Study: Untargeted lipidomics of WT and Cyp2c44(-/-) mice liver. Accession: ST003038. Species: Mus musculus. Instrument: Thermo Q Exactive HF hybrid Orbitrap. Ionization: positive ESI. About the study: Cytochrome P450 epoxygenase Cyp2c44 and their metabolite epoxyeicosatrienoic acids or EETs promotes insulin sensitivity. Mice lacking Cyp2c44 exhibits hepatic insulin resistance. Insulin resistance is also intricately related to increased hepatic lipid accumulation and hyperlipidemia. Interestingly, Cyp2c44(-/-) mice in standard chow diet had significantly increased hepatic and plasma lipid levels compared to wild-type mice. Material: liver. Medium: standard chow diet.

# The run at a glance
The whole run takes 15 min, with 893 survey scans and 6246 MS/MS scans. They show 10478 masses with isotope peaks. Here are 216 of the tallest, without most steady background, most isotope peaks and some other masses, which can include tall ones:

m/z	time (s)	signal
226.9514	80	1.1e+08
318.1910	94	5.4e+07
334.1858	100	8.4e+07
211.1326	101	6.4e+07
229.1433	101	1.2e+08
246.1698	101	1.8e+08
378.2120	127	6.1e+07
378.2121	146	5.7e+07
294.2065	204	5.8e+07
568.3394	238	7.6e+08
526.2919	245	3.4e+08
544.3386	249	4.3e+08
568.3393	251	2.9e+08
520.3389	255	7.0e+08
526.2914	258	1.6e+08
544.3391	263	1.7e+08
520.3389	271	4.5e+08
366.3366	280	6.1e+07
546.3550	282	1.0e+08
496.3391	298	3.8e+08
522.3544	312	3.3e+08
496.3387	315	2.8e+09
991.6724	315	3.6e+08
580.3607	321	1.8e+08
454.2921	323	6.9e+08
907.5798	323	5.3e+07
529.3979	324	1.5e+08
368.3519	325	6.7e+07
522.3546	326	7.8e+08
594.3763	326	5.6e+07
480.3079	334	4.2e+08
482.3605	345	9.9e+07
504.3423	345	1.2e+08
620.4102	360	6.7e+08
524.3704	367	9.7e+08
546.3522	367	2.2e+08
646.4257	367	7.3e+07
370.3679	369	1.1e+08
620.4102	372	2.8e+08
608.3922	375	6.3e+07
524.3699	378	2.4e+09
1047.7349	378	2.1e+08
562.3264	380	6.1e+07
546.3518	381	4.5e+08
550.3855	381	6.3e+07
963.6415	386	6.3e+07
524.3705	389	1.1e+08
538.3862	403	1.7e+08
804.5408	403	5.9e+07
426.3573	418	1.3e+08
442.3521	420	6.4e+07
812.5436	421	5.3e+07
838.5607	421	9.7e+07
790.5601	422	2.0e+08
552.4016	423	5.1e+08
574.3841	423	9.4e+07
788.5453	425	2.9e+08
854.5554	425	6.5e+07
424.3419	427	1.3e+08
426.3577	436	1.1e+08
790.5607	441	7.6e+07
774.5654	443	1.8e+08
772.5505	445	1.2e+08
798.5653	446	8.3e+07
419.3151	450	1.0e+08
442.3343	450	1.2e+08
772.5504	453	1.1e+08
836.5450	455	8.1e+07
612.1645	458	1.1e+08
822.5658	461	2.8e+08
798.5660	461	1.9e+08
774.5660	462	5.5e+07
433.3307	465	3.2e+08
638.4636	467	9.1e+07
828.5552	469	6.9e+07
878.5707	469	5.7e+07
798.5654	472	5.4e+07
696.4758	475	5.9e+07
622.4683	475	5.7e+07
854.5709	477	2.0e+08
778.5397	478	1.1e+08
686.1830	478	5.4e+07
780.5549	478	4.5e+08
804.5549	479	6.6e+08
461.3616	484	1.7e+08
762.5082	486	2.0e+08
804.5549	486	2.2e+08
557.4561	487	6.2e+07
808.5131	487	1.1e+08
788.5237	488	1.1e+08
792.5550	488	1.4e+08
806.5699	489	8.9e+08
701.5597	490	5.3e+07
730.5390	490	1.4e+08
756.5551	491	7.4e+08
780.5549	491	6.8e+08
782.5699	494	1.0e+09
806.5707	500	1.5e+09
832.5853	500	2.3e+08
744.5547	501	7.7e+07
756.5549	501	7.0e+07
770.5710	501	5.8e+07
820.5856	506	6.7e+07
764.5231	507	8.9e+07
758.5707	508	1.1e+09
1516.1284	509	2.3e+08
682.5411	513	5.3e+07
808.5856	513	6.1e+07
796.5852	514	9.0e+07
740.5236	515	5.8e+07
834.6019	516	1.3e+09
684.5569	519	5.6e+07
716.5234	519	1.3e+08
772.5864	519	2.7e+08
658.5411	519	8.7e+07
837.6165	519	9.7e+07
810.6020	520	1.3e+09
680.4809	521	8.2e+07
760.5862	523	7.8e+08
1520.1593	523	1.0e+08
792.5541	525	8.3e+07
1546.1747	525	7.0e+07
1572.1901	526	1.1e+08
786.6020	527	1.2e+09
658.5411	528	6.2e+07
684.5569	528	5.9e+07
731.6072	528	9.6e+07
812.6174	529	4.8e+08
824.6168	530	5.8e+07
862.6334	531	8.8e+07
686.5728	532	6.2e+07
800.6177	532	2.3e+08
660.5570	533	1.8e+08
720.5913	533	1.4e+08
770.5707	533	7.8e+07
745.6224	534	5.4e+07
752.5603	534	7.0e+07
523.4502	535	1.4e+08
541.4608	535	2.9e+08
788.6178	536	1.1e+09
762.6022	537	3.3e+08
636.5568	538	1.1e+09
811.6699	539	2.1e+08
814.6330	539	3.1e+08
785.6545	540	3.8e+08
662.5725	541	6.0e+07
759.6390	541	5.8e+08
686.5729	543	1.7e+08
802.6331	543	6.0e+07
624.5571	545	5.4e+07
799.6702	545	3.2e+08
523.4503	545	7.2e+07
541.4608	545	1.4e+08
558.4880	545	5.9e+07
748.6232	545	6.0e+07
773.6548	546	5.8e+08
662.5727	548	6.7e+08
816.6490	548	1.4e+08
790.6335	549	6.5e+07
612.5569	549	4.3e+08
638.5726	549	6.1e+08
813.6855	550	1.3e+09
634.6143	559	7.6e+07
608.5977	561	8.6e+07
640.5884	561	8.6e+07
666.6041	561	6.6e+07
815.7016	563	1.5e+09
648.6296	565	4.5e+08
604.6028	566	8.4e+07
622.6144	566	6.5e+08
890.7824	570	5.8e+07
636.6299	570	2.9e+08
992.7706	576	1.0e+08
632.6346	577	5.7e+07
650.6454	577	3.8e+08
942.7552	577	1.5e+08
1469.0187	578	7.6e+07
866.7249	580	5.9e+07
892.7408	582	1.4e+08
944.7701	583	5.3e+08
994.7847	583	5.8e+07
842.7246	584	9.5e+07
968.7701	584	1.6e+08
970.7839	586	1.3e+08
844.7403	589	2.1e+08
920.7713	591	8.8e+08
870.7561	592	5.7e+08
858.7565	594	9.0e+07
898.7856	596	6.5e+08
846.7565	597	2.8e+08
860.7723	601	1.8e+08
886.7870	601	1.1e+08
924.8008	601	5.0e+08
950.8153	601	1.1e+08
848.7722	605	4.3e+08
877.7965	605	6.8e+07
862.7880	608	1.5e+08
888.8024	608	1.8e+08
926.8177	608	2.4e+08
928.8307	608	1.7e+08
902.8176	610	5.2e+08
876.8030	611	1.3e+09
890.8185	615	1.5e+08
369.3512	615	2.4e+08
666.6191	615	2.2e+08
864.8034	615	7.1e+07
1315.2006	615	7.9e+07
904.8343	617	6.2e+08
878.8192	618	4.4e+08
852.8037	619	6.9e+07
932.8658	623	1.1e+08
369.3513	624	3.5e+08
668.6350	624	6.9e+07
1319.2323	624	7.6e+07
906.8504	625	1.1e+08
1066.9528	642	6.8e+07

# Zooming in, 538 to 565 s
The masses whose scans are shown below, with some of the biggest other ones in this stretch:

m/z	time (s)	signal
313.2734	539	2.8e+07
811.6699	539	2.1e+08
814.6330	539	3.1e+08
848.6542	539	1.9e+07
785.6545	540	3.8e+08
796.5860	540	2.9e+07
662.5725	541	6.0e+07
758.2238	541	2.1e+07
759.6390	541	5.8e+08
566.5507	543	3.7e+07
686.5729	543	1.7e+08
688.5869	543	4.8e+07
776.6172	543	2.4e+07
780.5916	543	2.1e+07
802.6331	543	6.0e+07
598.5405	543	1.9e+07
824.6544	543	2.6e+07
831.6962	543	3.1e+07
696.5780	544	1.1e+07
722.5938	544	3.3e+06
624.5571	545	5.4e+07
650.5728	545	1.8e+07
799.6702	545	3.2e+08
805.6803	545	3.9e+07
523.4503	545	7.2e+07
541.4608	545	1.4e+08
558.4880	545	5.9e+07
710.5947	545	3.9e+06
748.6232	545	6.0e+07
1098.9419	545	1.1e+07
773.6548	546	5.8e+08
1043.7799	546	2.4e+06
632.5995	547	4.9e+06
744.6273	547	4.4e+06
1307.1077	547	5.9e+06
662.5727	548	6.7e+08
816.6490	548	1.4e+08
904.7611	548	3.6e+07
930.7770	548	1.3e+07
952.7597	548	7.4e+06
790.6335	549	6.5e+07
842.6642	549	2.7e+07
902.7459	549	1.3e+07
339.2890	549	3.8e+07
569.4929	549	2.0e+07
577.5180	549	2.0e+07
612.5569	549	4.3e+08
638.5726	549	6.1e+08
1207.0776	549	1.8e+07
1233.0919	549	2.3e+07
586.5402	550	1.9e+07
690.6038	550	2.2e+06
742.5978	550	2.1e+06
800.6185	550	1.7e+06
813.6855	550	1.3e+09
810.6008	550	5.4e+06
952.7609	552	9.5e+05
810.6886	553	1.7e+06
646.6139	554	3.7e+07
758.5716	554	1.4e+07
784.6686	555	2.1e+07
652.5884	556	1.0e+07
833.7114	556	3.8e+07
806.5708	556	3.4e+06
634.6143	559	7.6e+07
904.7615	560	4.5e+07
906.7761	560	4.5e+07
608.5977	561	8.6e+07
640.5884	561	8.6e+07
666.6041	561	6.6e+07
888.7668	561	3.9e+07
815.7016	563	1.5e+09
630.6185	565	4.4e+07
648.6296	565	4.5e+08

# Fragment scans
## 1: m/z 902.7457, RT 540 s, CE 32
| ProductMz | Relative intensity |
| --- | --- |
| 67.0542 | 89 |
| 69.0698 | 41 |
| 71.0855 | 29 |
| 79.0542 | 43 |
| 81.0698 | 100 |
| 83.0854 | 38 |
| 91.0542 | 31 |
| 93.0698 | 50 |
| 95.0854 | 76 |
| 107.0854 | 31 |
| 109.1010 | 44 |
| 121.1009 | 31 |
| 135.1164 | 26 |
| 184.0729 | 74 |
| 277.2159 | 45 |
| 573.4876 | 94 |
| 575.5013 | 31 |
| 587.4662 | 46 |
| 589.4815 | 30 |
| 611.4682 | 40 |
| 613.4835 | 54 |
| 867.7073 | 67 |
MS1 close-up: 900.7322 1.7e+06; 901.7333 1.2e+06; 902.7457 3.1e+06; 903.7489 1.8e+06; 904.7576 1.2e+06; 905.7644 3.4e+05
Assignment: Losses from the precursor: H2O + NH3 to 867.7073. By mass alone: 135.1164 C10H15+, 109.1010 C8H13+, 107.0854 C8H11+, 95.0854 C7H11+, 93.0698 C7H9+, 91.0542 C7H7+, 83.0854 C6H11+, 81.0698 C6H9+, 79.0542 C6H7+, 71.0855 C5H11+, 69.0698 C5H9+, 67.0542 C5H7+. Often a marker: 91.0542 (benzyl or tropylium); isomers are possible. Formula: undetermined. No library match.

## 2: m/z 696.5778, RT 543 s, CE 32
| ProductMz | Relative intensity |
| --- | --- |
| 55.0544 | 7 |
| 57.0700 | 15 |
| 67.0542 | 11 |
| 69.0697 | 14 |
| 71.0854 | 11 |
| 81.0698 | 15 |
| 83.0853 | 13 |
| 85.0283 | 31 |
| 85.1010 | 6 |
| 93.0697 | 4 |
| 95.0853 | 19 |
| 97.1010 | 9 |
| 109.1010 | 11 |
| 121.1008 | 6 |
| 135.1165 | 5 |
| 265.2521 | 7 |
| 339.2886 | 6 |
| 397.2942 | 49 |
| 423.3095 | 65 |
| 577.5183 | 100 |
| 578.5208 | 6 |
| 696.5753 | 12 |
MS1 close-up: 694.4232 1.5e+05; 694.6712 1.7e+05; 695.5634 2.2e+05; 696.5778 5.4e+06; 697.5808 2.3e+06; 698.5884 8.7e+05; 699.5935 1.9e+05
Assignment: Tentative composition C41H78NO7+.
Peaks:
m/z 55.0544 C4H7+
m/z 57.0700 C4H9+
m/z 67.0542 C5H7+
m/z 69.0697 C5H9+
m/z 71.0854 C5H11+
m/z 81.0698 C6H9+
m/z 83.0853 C6H11+
m/z 85.0283 C4H5O2+
m/z 85.1010 C6H13+
m/z 93.0697 C7H9+
m/z 95.0853 C7H11+
m/z 97.1010 C7H13+
m/z 109.1010 C8H13+
m/z 135.1165 C10H15+
m/z 265.2521 C18H33O+
m/z 339.2886 C21H39O3+
m/z 397.2942 C23H41O5+
m/z 423.3095 C25H43O5+
m/z 577.5183 C37H69O4+
m/z 696.5753 C41H78NO7+ (precursor)

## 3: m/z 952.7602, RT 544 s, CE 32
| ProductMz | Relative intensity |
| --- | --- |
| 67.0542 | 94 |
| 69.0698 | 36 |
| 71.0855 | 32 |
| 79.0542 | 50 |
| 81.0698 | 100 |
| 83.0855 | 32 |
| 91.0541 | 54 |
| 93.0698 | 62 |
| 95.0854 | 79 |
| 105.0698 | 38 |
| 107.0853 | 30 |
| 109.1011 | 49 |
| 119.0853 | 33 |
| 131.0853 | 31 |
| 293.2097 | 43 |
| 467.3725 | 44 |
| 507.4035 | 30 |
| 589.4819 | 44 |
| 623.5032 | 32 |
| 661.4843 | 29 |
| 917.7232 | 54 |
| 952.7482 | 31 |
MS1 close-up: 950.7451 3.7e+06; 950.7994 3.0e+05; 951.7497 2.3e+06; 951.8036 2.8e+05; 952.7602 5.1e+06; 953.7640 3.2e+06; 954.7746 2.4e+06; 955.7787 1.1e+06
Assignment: Losses from the precursor: H2O + NH3 to 917.7232. By mass alone: 131.0853 C10H11+, 119.0853 C9H11+, 109.1011 C8H13+, 107.0853 C8H11+, 105.0698 C8H9+, 95.0854 C7H11+, 93.0698 C7H9+, 91.0541 C7H7+, 83.0855 C6H11+, 81.0698 C6H9+, 79.0542 C6H7+, 71.0855 C5H11+, 69.0698 C5H9+, 67.0542 C5H7+. Often a marker: 91.0541 (benzyl or tropylium); isomers are possible. Formula: undetermined. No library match.

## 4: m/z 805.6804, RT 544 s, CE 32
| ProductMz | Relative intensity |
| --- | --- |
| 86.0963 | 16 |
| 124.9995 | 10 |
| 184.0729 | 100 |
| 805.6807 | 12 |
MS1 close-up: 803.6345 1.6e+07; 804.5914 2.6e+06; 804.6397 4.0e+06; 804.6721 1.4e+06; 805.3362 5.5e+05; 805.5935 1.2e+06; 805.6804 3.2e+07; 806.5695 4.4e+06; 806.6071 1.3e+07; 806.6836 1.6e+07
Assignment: Likely formula C45H93N2O7P ([M+H]+, ion C45H94N2O7P+).
Peaks:
m/z 86.0963 C5H12N+
m/z 124.9995 C2H6O4P+
m/z 184.0729 C5H15NO4P+
m/z 805.6807 C45H94N2O7P+ (precursor)

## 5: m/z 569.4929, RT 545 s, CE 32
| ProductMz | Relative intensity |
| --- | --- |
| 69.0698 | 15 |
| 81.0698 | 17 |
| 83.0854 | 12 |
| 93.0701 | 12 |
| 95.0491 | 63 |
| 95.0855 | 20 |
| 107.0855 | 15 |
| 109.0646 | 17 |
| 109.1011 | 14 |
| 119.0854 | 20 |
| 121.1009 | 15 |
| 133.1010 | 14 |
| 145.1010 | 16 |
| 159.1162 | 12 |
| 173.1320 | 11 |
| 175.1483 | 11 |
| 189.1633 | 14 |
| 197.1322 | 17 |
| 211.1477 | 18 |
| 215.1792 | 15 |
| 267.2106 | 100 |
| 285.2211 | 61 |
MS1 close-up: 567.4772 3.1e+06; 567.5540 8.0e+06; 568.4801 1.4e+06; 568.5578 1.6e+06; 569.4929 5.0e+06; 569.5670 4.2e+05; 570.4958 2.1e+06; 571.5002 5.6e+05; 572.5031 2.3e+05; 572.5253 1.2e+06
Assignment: Tentative composition C38H65O3+.
Peaks:
m/z 69.0698 C5H9+
m/z 81.0698 C6H9+
m/z 83.0854 C6H11+
m/z 93.0701 C7H9+
m/z 95.0491 C6H7O+
m/z 95.0855 C7H11+
m/z 107.0855 C8H11+
m/z 109.0646 C7H9O+
m/z 109.1011 C8H13+
m/z 119.0854 C9H11+
m/z 133.1010 C10H13+
m/z 145.1010 C11H13+
m/z 159.1162 C12H15+
m/z 173.1320 C13H17+
m/z 175.1483 C13H19+
m/z 189.1633 C14H21+
m/z 197.1322 C15H17+
m/z 211.1477 C16H19+
m/z 215.1792 C16H23+
m/z 267.2106 C20H27+
m/z 285.2211 C20H29O+

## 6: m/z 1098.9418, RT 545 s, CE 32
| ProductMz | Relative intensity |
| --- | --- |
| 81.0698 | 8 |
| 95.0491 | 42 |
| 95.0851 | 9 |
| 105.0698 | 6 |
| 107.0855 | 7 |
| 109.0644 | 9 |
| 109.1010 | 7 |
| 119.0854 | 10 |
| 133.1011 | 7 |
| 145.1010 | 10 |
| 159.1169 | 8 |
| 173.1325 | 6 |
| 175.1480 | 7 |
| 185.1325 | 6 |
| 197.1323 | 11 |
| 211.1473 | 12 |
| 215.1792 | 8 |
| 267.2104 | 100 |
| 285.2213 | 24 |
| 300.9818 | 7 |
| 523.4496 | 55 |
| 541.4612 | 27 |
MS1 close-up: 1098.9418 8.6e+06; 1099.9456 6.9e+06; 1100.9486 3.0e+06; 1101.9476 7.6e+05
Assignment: By mass alone: 173.1325 C13H17+, 159.1169 C12H15+, 145.1010 C11H13+, 133.1011 C10H13+, 119.0854 C9H11+, 109.1010 C8H13+, 107.0855 C8H11+, 105.0698 C8H9+, 95.0851 C7H11+, 81.0698 C6H9+. Formula: undetermined. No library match.

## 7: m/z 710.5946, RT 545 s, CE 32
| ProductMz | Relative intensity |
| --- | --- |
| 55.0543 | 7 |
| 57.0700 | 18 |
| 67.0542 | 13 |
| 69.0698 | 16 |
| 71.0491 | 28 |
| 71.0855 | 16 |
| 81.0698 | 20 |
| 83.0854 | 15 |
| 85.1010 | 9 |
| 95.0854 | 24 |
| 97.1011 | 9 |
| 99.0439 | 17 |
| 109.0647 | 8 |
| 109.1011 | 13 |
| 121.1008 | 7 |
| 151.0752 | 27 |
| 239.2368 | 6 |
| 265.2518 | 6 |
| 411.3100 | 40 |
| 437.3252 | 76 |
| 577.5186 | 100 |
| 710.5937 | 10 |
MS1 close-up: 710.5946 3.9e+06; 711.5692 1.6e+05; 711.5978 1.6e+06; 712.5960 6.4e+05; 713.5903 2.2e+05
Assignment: Likely formula C42H76O7 ([M+NH4]+, ion C42H80NO7+).
Peaks:
m/z 55.0543 C4H7+
m/z 57.0700 C4H9+
m/z 67.0542 C5H7+
m/z 69.0698 C5H9+
m/z 71.0491 C4H7O+
m/z 71.0855 C5H11+
m/z 81.0698 C6H9+
m/z 83.0854 C6H11+
m/z 85.1010 C6H13+
m/z 95.0854 C7H11+
m/z 97.1011 C7H13+
m/z 99.0439 C5H7O2+
m/z 109.0647 C7H9O+
m/z 109.1011 C8H13+
m/z 151.0752 C9H11O2+
m/z 239.2368 C16H31O+
m/z 265.2518 C18H33O+
m/z 411.3100 C24H43O5+
m/z 437.3252 C26H45O5+
m/z 577.5186 C37H69O4+
m/z 710.5937 C42H80NO7+ (precursor)

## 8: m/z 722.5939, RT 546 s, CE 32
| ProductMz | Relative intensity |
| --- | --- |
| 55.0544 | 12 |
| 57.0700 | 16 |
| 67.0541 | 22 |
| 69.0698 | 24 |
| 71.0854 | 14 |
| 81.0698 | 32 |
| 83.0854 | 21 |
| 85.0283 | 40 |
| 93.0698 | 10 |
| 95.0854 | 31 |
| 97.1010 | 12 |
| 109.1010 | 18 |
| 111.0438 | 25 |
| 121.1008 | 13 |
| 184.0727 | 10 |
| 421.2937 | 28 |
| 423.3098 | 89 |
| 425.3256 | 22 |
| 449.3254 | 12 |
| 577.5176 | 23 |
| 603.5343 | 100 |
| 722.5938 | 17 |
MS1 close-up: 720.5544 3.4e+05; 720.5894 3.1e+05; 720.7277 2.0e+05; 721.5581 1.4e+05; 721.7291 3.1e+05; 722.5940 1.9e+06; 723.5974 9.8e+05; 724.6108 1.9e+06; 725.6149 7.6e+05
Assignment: Tentative composition C43H80NO7+.
Peaks:
m/z 55.0544 C4H7+
m/z 57.0700 C4H9+
m/z 67.0541 C5H7+
m/z 69.0698 C5H9+
m/z 71.0854 C5H11+
m/z 81.0698 C6H9+
m/z 83.0854 C6H11+
m/z 85.0283 C4H5O2+
m/z 93.0698 C7H9+
m/z 95.0854 C7H11+
m/z 97.1010 C7H13+
m/z 109.1010 C8H13+
m/z 111.0438 C6H7O2+
m/z 421.2937 C25H41O5+
m/z 423.3098 C25H43O5+
m/z 425.3256 C25H45O5+
m/z 449.3254 C27H45O5+
m/z 577.5176 C37H69O4+
m/z 603.5343 C39H71O4+
m/z 722.5938 C43H80NO7+ (precursor)

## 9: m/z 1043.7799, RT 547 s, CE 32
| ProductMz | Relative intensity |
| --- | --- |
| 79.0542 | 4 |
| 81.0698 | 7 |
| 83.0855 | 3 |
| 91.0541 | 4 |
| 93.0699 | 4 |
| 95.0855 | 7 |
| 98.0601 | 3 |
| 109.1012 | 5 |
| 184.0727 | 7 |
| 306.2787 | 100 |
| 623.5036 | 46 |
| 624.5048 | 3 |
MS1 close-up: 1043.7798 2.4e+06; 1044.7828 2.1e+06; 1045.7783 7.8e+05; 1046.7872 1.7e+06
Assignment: Likely formula C61H104NO9P ([M+NH4]+, ion C61H108N2O9P+).
Possible structures for C61H104NO9P [M+NH4]+ (probability):
CCC=CCC=CCC=CCC=CCC=CCC=CCCC(=O)OC(COC(=O)CCCCCCCCCCCCCCC)COP(=O)(O)OCCNC(=O)CCCCCCCC=CCC=CCCCCC 9%
CCC=CCC=CCC=CCC=CCC=CCC=CCCC(=O)OCC(COP(=O)(O)OCCNC(=O)CCCCCCCC=CCC=CCCCCC)OC(=O)CCCCCCCCCCCCCCC 4%
not listed 87%
Peaks:
m/z 81.0698 C6H9+
m/z 93.0699 C7H9+
m/z 95.0855 C7H11+
m/z 109.1012 C8H13+
m/z 184.0727 C5H15NO4P+
m/z 306.2787 C20H36NO+

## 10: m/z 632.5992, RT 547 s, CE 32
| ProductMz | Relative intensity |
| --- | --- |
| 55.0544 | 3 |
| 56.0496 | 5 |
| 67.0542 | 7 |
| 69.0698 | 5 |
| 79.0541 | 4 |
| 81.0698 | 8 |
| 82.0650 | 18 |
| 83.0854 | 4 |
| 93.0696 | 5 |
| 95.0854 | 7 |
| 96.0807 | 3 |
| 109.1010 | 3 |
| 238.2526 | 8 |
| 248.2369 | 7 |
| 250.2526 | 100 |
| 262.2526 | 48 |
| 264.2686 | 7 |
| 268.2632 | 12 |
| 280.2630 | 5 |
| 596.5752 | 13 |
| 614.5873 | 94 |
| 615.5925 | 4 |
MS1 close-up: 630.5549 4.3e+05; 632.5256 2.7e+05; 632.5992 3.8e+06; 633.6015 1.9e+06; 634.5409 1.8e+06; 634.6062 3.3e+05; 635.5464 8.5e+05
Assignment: Tentatively the lipid Cer 41:3;O2 (C41H77NO3, [M+H]+).
Peaks:
m/z 56.0496 C3H6N+
m/z 67.0542 C5H7+
m/z 69.0698 C5H9+
m/z 81.0698 C6H9+
m/z 82.0650 C5H8N+
m/z 93.0696 C7H9+
m/z 95.0854 C7H11+
m/z 238.2526 C16H32N+
m/z 248.2369 C17H30N+
m/z 250.2526 C17H32N+
m/z 262.2526 C18H32N+
m/z 264.2686 C18H34N+
m/z 268.2632 C17H34NO+
m/z 280.2630 C18H34NO+
m/z 596.5752 C41H74NO+ (loss of 2 H2O)
m/z 614.5873 C41H76NO2+ (loss of H2O)

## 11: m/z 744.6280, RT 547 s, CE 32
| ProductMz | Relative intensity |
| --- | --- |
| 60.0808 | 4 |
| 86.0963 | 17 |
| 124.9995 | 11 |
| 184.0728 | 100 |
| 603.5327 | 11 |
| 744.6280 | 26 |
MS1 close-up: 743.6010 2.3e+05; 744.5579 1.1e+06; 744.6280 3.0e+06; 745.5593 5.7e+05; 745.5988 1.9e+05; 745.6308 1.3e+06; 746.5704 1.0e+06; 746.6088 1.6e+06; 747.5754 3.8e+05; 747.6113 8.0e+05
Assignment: Tentative composition C43H87NO6P+.
Possible structures for C43H87NO6P [M]+ (probability):
CCCCCCCCCCCCCCCCCC(=O)C(COP(=O)(O)OCC[N+](C)(C)C)C(=O)CCCCCCCCCCCCCCCCC 13%
not listed 87%
Peaks:
m/z 86.0963 C5H12N+
m/z 124.9995 C2H6O4P+
m/z 184.0728 C5H15NO4P+
m/z 744.6280 C43H87NO6P+ (precursor)

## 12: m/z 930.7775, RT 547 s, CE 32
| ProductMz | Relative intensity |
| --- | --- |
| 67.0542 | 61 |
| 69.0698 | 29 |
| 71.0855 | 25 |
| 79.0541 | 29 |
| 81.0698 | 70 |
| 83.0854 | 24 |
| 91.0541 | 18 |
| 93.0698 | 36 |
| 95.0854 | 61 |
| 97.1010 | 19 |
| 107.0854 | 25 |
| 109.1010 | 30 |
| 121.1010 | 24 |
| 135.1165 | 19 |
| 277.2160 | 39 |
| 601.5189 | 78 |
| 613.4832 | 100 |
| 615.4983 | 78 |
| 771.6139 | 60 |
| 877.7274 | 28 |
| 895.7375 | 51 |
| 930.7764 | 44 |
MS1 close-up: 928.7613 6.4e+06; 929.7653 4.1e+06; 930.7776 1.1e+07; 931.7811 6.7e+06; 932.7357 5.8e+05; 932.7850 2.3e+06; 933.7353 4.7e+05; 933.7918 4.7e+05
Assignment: Tentative composition C57H104NO8+.
Peaks:
m/z 67.0542 C5H7+
m/z 69.0698 C5H9+
m/z 71.0855 C5H11+
m/z 79.0541 C6H7+
m/z 81.0698 C6H9+
m/z 83.0854 C6H11+
m/z 91.0541 C7H7+
m/z 93.0698 C7H9+
m/z 95.0854 C7H11+
m/z 97.1010 C7H13+
m/z 107.0854 C8H11+
m/z 109.1010 C8H13+
m/z 135.1165 C10H15+
m/z 277.2160 C18H29O2+
m/z 601.5189 C39H69O4+
m/z 613.4832 C39H65O5+
m/z 615.4983 C39H67O5+
m/z 771.6139 C48H83O7+
m/z 877.7274 C57H97O6+ (loss of 2 H2O + NH3)
m/z 895.7375 C57H99O7+ (loss of H2O + NH3)
m/z 930.7764 C57H104NO8+ (precursor)

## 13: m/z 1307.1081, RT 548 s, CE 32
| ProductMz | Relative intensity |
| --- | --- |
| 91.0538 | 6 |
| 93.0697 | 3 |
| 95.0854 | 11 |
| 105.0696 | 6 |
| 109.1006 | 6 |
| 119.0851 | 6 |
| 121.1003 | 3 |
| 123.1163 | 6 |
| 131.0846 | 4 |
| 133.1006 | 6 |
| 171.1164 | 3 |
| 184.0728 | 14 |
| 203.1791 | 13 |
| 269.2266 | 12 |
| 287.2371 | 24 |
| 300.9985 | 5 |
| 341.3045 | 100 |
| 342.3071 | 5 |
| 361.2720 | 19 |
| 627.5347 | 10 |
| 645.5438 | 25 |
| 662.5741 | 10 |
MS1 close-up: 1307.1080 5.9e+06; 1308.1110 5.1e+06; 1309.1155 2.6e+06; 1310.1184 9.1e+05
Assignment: Tentative composition C82H148NO10+.
Peaks:
m/z 91.0538 C7H7+
m/z 95.0854 C7H11+
m/z 105.0696 C8H9+
m/z 109.1006 C8H13+
m/z 119.0851 C9H11+
m/z 133.1006 C10H13+
m/z 203.1791 C15H23+
m/z 269.2266 C20H29+
m/z 287.2371 C20H31O+
m/z 341.3045 C21H41O3+
m/z 361.2720 C23H37O3+

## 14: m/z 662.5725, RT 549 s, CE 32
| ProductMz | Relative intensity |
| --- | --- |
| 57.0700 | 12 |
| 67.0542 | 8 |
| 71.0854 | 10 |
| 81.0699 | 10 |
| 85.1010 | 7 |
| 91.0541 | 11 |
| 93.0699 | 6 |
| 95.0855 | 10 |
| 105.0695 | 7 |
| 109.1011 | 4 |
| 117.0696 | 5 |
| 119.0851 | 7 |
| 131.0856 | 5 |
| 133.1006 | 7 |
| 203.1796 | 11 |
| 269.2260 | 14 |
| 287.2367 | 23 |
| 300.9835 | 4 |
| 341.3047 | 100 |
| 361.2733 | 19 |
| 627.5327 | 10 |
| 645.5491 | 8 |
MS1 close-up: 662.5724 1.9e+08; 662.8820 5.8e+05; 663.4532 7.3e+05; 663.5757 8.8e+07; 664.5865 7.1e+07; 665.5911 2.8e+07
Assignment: [M+NH4]+ of DG 18:0_20:4, C41H72O5 (rule-based lipid annotation). Chain lengths come from the fragments; sn-positions and double-bond positions are open.
Peaks:
m/z 57.0700 C4H9+
m/z 67.0542 C5H7+
m/z 71.0854 C5H11+
m/z 81.0699 C6H9+
m/z 85.1010 C6H13+
m/z 91.0541 C7H7+
m/z 93.0699 C7H9+
m/z 95.0855 C7H11+
m/z 105.0695 C8H9+
m/z 109.1011 C8H13+
m/z 117.0696 C9H9+
m/z 119.0851 C9H11+
m/z 131.0856 C10H11+
m/z 133.1006 C10H13+
m/z 203.1796 C15H23+
m/z 269.2260 C20H29+
m/z 287.2367 C20H31O+
m/z 341.3047 C21H41O3+
m/z 361.2733 C23H37O3+
m/z 627.5327 C41H71O4+ (loss of H2O + NH3)

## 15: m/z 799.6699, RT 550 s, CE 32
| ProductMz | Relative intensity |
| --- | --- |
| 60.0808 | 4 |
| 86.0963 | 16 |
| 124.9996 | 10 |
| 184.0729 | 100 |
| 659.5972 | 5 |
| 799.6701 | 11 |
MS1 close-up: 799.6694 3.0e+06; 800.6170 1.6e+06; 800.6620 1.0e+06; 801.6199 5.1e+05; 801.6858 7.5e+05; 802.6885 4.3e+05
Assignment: sphingomyelin; SM 41:2;O2; C46H91N2O6P; [M+H]+.
Peaks:
m/z 86.0963 C5H12N+
m/z 124.9996 C2H6O4P+
m/z 184.0729 C5H15NO4P+
m/z 799.6701 C46H92N2O6P+ (precursor)

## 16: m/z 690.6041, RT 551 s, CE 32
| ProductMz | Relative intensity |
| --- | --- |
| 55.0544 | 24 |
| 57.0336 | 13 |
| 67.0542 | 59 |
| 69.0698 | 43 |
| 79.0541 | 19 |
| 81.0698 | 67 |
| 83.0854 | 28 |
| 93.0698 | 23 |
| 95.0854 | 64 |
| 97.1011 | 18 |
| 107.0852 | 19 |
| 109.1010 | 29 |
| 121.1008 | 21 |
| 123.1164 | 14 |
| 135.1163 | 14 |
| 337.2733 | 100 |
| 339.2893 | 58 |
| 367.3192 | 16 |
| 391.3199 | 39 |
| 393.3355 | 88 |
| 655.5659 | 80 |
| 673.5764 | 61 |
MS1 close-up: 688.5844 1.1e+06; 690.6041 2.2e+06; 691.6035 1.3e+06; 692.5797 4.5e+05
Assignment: Fragments are those of a diacylglycerol. Mass fits DG 40:4, C43H76O5, as [M+NH4]+.
Peaks:
m/z 55.0544 C4H7+
m/z 57.0336 C3H5O+
m/z 67.0542 C5H7+
m/z 69.0698 C5H9+
m/z 79.0541 C6H7+
m/z 81.0698 C6H9+
m/z 83.0854 C6H11+
m/z 93.0698 C7H9+
m/z 95.0854 C7H11+
m/z 97.1011 C7H13+
m/z 107.0852 C8H11+
m/z 109.1010 C8H13+
m/z 135.1163 C10H15+
m/z 337.2733 C21H37O3+
m/z 339.2893 C21H39O3+
m/z 367.3192 C23H43O3+
m/z 391.3199 C25H43O3+
m/z 393.3355 C25H45O3+
m/z 655.5659 C43H75O4+ (loss of H2O + NH3)
m/z 673.5764 C43H77O5+ (loss of NH3)

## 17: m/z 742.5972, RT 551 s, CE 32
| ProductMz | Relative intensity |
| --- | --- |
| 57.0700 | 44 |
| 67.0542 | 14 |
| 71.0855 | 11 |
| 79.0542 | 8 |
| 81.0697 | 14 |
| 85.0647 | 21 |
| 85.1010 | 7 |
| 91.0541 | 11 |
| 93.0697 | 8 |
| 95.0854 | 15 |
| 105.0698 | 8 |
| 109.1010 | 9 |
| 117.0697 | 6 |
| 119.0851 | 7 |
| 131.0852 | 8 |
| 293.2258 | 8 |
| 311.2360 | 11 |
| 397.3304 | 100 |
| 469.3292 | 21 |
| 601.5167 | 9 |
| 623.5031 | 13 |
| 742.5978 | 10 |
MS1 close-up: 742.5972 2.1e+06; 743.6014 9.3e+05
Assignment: Likely formula C46H76O6 ([M+NH4]+, ion C46H80NO6+). Likely class: Glycerolipids.
Peaks:
m/z 57.0700 C4H9+
m/z 67.0542 C5H7+
m/z 71.0855 C5H11+
m/z 79.0542 C6H7+
m/z 81.0697 C6H9+
m/z 85.0647 C5H9O+
m/z 85.1010 C6H13+
m/z 91.0541 C7H7+
m/z 93.0697 C7H9+
m/z 95.0854 C7H11+
m/z 105.0698 C8H9+
m/z 109.1010 C8H13+
m/z 117.0697 C9H9+
m/z 119.0851 C9H11+
m/z 131.0852 C10H11+
m/z 293.2258 C22H29+
m/z 311.2360 C22H31O+
m/z 397.3304 C24H45O4+
m/z 469.3292 C30H45O4+
m/z 601.5167 C39H69O4+
m/z 623.5031 C41H67O4+
m/z 742.5978 C46H80NO6+ (precursor)

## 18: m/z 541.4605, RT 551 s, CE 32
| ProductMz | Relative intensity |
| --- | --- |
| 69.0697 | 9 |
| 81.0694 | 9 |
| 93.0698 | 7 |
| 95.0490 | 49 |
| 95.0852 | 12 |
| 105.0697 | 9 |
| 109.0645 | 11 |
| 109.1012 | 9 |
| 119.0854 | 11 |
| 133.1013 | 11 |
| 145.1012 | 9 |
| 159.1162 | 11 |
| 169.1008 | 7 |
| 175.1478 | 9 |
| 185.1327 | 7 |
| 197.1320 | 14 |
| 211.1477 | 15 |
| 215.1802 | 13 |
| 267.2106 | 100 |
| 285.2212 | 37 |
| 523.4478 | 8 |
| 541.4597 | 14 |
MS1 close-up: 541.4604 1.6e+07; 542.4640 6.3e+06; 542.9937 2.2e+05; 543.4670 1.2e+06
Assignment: Composition C36H61O3+; not identified further.
Possible structures for C36H60O3 [M+H]+ (probability):
CCCCCCCCCCCCCCCC(=O)OCC=C(C)C=CC=C(C)C=CC12OC1(C)CCCC2(C)C 16%
not listed 84%
Peaks:
m/z 69.0697 C5H9+
m/z 81.0694 C6H9+
m/z 93.0698 C7H9+
m/z 95.0490 C6H7O+
m/z 95.0852 C7H11+
m/z 105.0697 C8H9+
m/z 109.0645 C7H9O+
m/z 109.1012 C8H13+
m/z 119.0854 C9H11+
m/z 133.1013 C10H13+
m/z 145.1012 C11H13+
m/z 159.1162 C12H15+
m/z 169.1008 C13H13+
m/z 175.1478 C13H19+
m/z 185.1327 C14H17+
m/z 197.1320 C15H17+
m/z 211.1477 C16H19+
m/z 215.1802 C16H23+
m/z 267.2106 C20H27+
m/z 285.2212 C20H29O+
m/z 523.4478 C36H59O2+ (loss of H2O)
m/z 541.4597 C36H61O3+ (precursor)

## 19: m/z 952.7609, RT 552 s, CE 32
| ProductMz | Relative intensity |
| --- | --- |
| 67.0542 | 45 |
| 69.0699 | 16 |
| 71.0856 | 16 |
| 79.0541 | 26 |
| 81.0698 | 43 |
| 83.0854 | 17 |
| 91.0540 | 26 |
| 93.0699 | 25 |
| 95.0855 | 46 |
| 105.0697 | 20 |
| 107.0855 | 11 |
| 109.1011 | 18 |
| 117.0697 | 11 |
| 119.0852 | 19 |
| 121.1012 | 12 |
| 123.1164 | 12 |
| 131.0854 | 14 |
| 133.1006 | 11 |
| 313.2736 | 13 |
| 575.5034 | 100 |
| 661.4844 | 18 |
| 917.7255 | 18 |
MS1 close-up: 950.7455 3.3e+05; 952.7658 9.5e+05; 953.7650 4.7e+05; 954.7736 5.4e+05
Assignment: Losses from the precursor: H2O + NH3 to 917.7255. By mass alone: 133.1006 C10H13+, 131.0854 C10H11+, 119.0852 C9H11+, 117.0697 C9H9+, 109.1011 C8H13+, 107.0855 C8H11+, 105.0697 C8H9+, 95.0855 C7H11+, 93.0699 C7H9+, 91.0540 C7H7+, 83.0854 C6H11+, 81.0698 C6H9+, 79.0541 C6H7+, 71.0856 C5H11+, 69.0699 C5H9+, 67.0542 C5H7+. Often a marker: 91.0540 (benzyl or tropylium); isomers are possible. Formula: undetermined. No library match.

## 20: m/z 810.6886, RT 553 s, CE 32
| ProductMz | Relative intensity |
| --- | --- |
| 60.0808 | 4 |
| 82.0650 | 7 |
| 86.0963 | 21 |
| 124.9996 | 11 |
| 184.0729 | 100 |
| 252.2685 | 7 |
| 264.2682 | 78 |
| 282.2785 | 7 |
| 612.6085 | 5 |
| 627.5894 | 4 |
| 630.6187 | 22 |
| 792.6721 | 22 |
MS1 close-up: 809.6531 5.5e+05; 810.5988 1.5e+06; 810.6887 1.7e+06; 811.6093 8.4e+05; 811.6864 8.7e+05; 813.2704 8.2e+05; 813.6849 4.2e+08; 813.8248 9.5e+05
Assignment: By mass alone: 86.0963 C5H12N+, 82.0650 C5H8N+. Formula: undetermined. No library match.

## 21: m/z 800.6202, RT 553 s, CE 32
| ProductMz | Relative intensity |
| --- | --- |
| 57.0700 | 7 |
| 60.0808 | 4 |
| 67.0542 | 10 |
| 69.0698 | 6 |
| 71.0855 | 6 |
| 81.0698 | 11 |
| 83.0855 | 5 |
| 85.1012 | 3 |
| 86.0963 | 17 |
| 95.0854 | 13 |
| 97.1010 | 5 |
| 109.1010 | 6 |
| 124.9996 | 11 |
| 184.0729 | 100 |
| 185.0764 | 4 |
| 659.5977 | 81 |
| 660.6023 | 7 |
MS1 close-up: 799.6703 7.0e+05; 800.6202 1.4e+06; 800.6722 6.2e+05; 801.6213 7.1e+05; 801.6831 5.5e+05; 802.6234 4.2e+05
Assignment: Composition C45H87NO8P+; not identified further. Likely class: Glycerophospholipids.
Peaks:
m/z 57.0700 C4H9+
m/z 60.0808 C3H10N+
m/z 67.0542 C5H7+
m/z 69.0698 C5H9+
m/z 71.0855 C5H11+
m/z 81.0698 C6H9+
m/z 83.0855 C6H11+
m/z 86.0963 C5H12N+
m/z 95.0854 C7H11+
m/z 97.1010 C7H13+
m/z 109.1010 C8H13+
m/z 124.9996 C2H6O4P+
m/z 184.0729 C5H15NO4P+
m/z 659.5977 C43H79O4+

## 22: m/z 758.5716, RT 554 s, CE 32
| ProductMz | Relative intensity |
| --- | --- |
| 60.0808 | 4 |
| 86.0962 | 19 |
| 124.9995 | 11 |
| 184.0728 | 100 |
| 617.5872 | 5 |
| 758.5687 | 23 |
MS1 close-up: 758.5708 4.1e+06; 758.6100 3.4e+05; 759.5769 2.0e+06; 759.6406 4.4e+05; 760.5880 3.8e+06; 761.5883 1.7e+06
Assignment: Level 3: PC 34:2 | C42H80NO8P | [M+H]+.
Peaks:
m/z 60.0808 C3H10N+
m/z 86.0962 C5H12N+
m/z 124.9995 C2H6O4P+
m/z 184.0728 C5H15NO4P+
m/z 617.5872 C41H77O3+
m/z 758.5687 C42H81NO8P+ (precursor)

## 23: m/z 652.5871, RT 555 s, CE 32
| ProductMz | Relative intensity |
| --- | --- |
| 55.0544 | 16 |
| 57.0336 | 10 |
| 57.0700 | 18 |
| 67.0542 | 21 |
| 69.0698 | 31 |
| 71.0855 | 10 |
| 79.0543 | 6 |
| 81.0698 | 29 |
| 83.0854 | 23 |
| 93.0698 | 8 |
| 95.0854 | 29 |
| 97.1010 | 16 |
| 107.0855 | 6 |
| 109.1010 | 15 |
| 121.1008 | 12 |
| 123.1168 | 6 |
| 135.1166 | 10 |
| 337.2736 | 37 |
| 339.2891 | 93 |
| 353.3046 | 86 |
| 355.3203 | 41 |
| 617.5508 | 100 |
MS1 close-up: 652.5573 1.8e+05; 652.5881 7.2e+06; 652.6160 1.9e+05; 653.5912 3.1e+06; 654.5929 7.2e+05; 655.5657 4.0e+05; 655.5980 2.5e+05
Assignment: Lipid: DG 37:2 (C40H74O5, [M+NH4]+).
Peaks:
m/z 55.0544 C4H7+
m/z 57.0336 C3H5O+
m/z 57.0700 C4H9+
m/z 67.0542 C5H7+
m/z 69.0698 C5H9+
m/z 71.0855 C5H11+
m/z 79.0543 C6H7+
m/z 81.0698 C6H9+
m/z 83.0854 C6H11+
m/z 93.0698 C7H9+
m/z 95.0854 C7H11+
m/z 97.1010 C7H13+
m/z 107.0855 C8H11+
m/z 109.1010 C8H13+
m/z 135.1166 C10H15+
m/z 337.2736 C21H37O3+
m/z 339.2891 C21H39O3+
m/z 353.3046 C22H41O3+
m/z 355.3203 C22H43O3+
m/z 617.5508 C40H73O4+ (loss of H2O + NH3)

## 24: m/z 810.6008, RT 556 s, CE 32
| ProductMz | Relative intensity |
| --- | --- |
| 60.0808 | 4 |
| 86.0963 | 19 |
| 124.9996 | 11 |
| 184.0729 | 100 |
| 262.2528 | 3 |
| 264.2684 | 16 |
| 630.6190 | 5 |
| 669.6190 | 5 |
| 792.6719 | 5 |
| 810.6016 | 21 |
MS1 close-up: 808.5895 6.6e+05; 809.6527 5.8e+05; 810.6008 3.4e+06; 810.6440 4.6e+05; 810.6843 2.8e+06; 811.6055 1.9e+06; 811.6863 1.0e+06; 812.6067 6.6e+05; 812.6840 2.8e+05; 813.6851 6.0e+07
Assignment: [M+H]+ of PC 38:4, C46H84NO8P (rule-based lipid annotation).
Peaks:
m/z 60.0808 C3H10N+
m/z 86.0963 C5H12N+
m/z 124.9996 C2H6O4P+
m/z 184.0729 C5H15NO4P+
m/z 264.2684 C18H34N+
m/z 630.6190 C42H80NO2+
m/z 669.6190 C45H81O3+
m/z 810.6016 C46H85NO8P+ (precursor)

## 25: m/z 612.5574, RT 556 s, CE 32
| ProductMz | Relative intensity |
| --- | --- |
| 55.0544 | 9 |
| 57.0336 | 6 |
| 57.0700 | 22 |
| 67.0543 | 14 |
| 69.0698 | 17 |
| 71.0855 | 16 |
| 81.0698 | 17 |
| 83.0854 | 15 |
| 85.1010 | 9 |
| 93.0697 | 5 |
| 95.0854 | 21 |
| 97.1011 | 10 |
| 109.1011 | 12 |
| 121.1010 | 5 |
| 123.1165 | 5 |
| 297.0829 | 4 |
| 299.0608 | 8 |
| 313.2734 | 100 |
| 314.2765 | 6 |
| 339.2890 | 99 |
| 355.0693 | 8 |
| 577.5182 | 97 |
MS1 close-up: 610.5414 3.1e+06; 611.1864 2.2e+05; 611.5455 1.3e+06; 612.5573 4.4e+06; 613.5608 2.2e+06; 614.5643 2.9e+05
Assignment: Level 3: DG 16:0_18:1 | C37H70O5 | [M+NH4]+. Double-bond positions are not determined.
Peaks:
m/z 55.0544 C4H7+
m/z 57.0336 C3H5O+
m/z 57.0700 C4H9+
m/z 67.0543 C5H7+
m/z 69.0698 C5H9+
m/z 71.0855 C5H11+
m/z 81.0698 C6H9+
m/z 83.0854 C6H11+
m/z 85.1010 C6H13+
m/z 93.0697 C7H9+
m/z 95.0854 C7H11+
m/z 97.1011 C7H13+
m/z 109.1011 C8H13+
m/z 313.2734 C19H37O3+
m/z 339.2890 C21H39O3+
m/z 577.5182 C37H69O4+ (loss of H2O + NH3)

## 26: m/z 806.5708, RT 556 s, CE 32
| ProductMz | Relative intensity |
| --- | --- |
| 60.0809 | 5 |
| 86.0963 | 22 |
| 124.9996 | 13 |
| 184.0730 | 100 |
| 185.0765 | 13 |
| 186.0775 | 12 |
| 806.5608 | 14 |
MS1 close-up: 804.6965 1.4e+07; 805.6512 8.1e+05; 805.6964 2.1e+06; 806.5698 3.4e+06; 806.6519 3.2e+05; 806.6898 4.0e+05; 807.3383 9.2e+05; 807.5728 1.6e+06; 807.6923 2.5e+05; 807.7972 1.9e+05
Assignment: Level 3: PC 38:6 | C46H80NO8P | [M+H]+. Sum composition; the individual chains are not resolved.
Peaks:
m/z 60.0809 C3H10N+
m/z 86.0963 C5H12N+
m/z 124.9996 C2H6O4P+
m/z 184.0730 C5H15NO4P+
m/z 806.5608 C46H81NO8P+ (precursor)

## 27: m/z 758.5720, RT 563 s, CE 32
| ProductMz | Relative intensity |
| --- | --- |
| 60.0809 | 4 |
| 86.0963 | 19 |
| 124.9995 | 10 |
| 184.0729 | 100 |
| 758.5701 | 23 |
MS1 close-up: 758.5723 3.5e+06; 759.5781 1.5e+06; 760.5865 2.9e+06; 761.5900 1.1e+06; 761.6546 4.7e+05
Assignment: PC 34:2, C42H80NO8P, [M+H]+; phosphatidylcholine by its class-specific fragments. Only the total of carbons and double bonds is known.
Peaks:
m/z 86.0963 C5H12N+
m/z 124.9995 C2H6O4P+
m/z 184.0729 C5H15NO4P+
m/z 758.5701 C42H81NO8P+ (precursor)

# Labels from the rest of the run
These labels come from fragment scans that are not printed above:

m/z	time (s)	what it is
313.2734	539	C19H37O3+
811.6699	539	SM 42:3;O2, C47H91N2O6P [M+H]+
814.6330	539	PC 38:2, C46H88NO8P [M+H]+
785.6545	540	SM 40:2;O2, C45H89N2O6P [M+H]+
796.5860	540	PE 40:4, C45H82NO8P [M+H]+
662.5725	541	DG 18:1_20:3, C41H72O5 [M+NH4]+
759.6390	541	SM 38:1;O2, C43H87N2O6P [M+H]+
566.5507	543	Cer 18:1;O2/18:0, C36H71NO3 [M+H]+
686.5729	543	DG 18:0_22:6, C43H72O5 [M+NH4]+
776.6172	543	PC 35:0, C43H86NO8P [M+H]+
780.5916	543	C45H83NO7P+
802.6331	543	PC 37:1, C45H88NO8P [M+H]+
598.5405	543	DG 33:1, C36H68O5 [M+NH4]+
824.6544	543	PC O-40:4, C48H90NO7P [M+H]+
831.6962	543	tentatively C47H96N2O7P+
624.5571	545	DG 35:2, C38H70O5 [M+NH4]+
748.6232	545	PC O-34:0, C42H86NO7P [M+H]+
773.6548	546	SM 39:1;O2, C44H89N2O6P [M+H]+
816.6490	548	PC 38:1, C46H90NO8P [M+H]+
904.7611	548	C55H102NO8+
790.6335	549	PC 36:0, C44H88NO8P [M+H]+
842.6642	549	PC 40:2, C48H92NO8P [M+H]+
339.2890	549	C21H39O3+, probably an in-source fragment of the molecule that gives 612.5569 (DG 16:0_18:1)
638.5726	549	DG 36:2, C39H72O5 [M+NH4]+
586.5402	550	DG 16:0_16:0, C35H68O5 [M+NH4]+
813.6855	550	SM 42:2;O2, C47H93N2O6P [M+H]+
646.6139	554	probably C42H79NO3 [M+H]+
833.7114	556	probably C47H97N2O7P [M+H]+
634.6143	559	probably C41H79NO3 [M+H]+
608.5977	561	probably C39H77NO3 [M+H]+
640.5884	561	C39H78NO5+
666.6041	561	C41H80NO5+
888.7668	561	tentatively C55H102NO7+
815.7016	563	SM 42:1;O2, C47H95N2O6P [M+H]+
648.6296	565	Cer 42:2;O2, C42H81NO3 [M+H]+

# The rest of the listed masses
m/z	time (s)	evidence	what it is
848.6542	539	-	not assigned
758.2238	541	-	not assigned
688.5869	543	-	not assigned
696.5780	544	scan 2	tentatively C41H78NO7+
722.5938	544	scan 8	tentatively C43H80NO7+
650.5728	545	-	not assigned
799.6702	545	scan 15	SM 41:2;O2, C46H91N2O6P [M+H]+
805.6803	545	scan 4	probably C45H93N2O7P [M+H]+
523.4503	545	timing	probably [M+H-H2O]+ of the molecule that gives 541.4608 (C36H60O3)
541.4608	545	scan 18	C36H61O3+, which with 558.4880, 523.4503 and 1098.9419 fits [M+H]+ of C36H60O3
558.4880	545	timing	probably [M+NH4]+ of the molecule that gives 541.4608 (C36H60O3)
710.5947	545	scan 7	probably C42H76O7 [M+NH4]+
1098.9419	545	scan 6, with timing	probably [2M+NH4]+ of the molecule that gives 541.4608 (C36H60O3)
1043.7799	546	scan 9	probably C61H104NO9P [M+NH4]+
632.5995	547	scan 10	tentatively Cer 41:3;O2, C41H77NO3 [M+H]+
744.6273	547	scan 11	tentatively C43H87NO6P+
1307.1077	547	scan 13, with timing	probably [2M+NH4]+ of the molecule that gives 662.5727 (DG 18:0_20:4)
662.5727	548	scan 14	DG 18:0_20:4, C41H72O5 [M+NH4]+
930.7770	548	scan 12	tentatively C57H104NO8+
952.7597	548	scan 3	not assigned
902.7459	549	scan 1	not assigned
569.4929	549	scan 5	tentatively C38H65O3+
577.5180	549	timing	probably [M+H-H2O]+ of the molecule that gives 612.5569 (DG 16:0_18:1)
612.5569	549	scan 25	DG 16:0_18:1, C37H70O5 [M+NH4]+
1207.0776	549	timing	probably [2M+NH4]+ of the molecule that gives 612.5569 (DG 16:0_18:1)
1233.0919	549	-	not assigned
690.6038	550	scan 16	DG 40:4, C43H76O5 [M+NH4]+
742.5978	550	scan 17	probably C46H76O6 [M+NH4]+
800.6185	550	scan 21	C45H87NO8P+
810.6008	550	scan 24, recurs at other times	PC 38:4, C46H84NO8P [M+H]+ (perhaps background, or a peak's tail)
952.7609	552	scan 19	not assigned
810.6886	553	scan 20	not assigned
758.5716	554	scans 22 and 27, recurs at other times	PC 34:2, C42H80NO8P [M+H]+ (perhaps background, or a peak's tail)
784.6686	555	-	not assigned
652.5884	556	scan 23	DG 37:2, C40H74O5 [M+NH4]+
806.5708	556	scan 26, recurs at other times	PC 38:6, C46H80NO8P [M+H]+ (perhaps background, or a peak's tail)
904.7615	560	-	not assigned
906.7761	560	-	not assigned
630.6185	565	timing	probably [M+H-H2O]+ of the molecule that gives 648.6296 (Cer 42:2;O2)

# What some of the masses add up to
- At 545 s, 4 masses probably come from one molecule, C36H60O3: 541.4608 [M+H]+, 558.4880 [M+NH4]+, 523.4503 [M+H-H2O]+ and 1098.9419 [2M+NH4]+.
- At 548 s, 2 masses probably come from one molecule, DG 18:0_20:4 (C41H72O5): 662.5727 [M+NH4]+ and 1307.1077 [2M+NH4]+.
- At 549 s, 4 masses probably come from one molecule, DG 16:0_18:1 (C37H70O5): 612.5569 [M+NH4]+, 577.5180 [M+H-H2O]+, 1207.0776 [2M+NH4]+ and 339.2890 fragment.
- At 565 s, 2 masses probably come from one molecule, Cer 42:2;O2 (C42H81NO3): 648.6296 [M+H]+ and 630.6185 [M+H-H2O]+.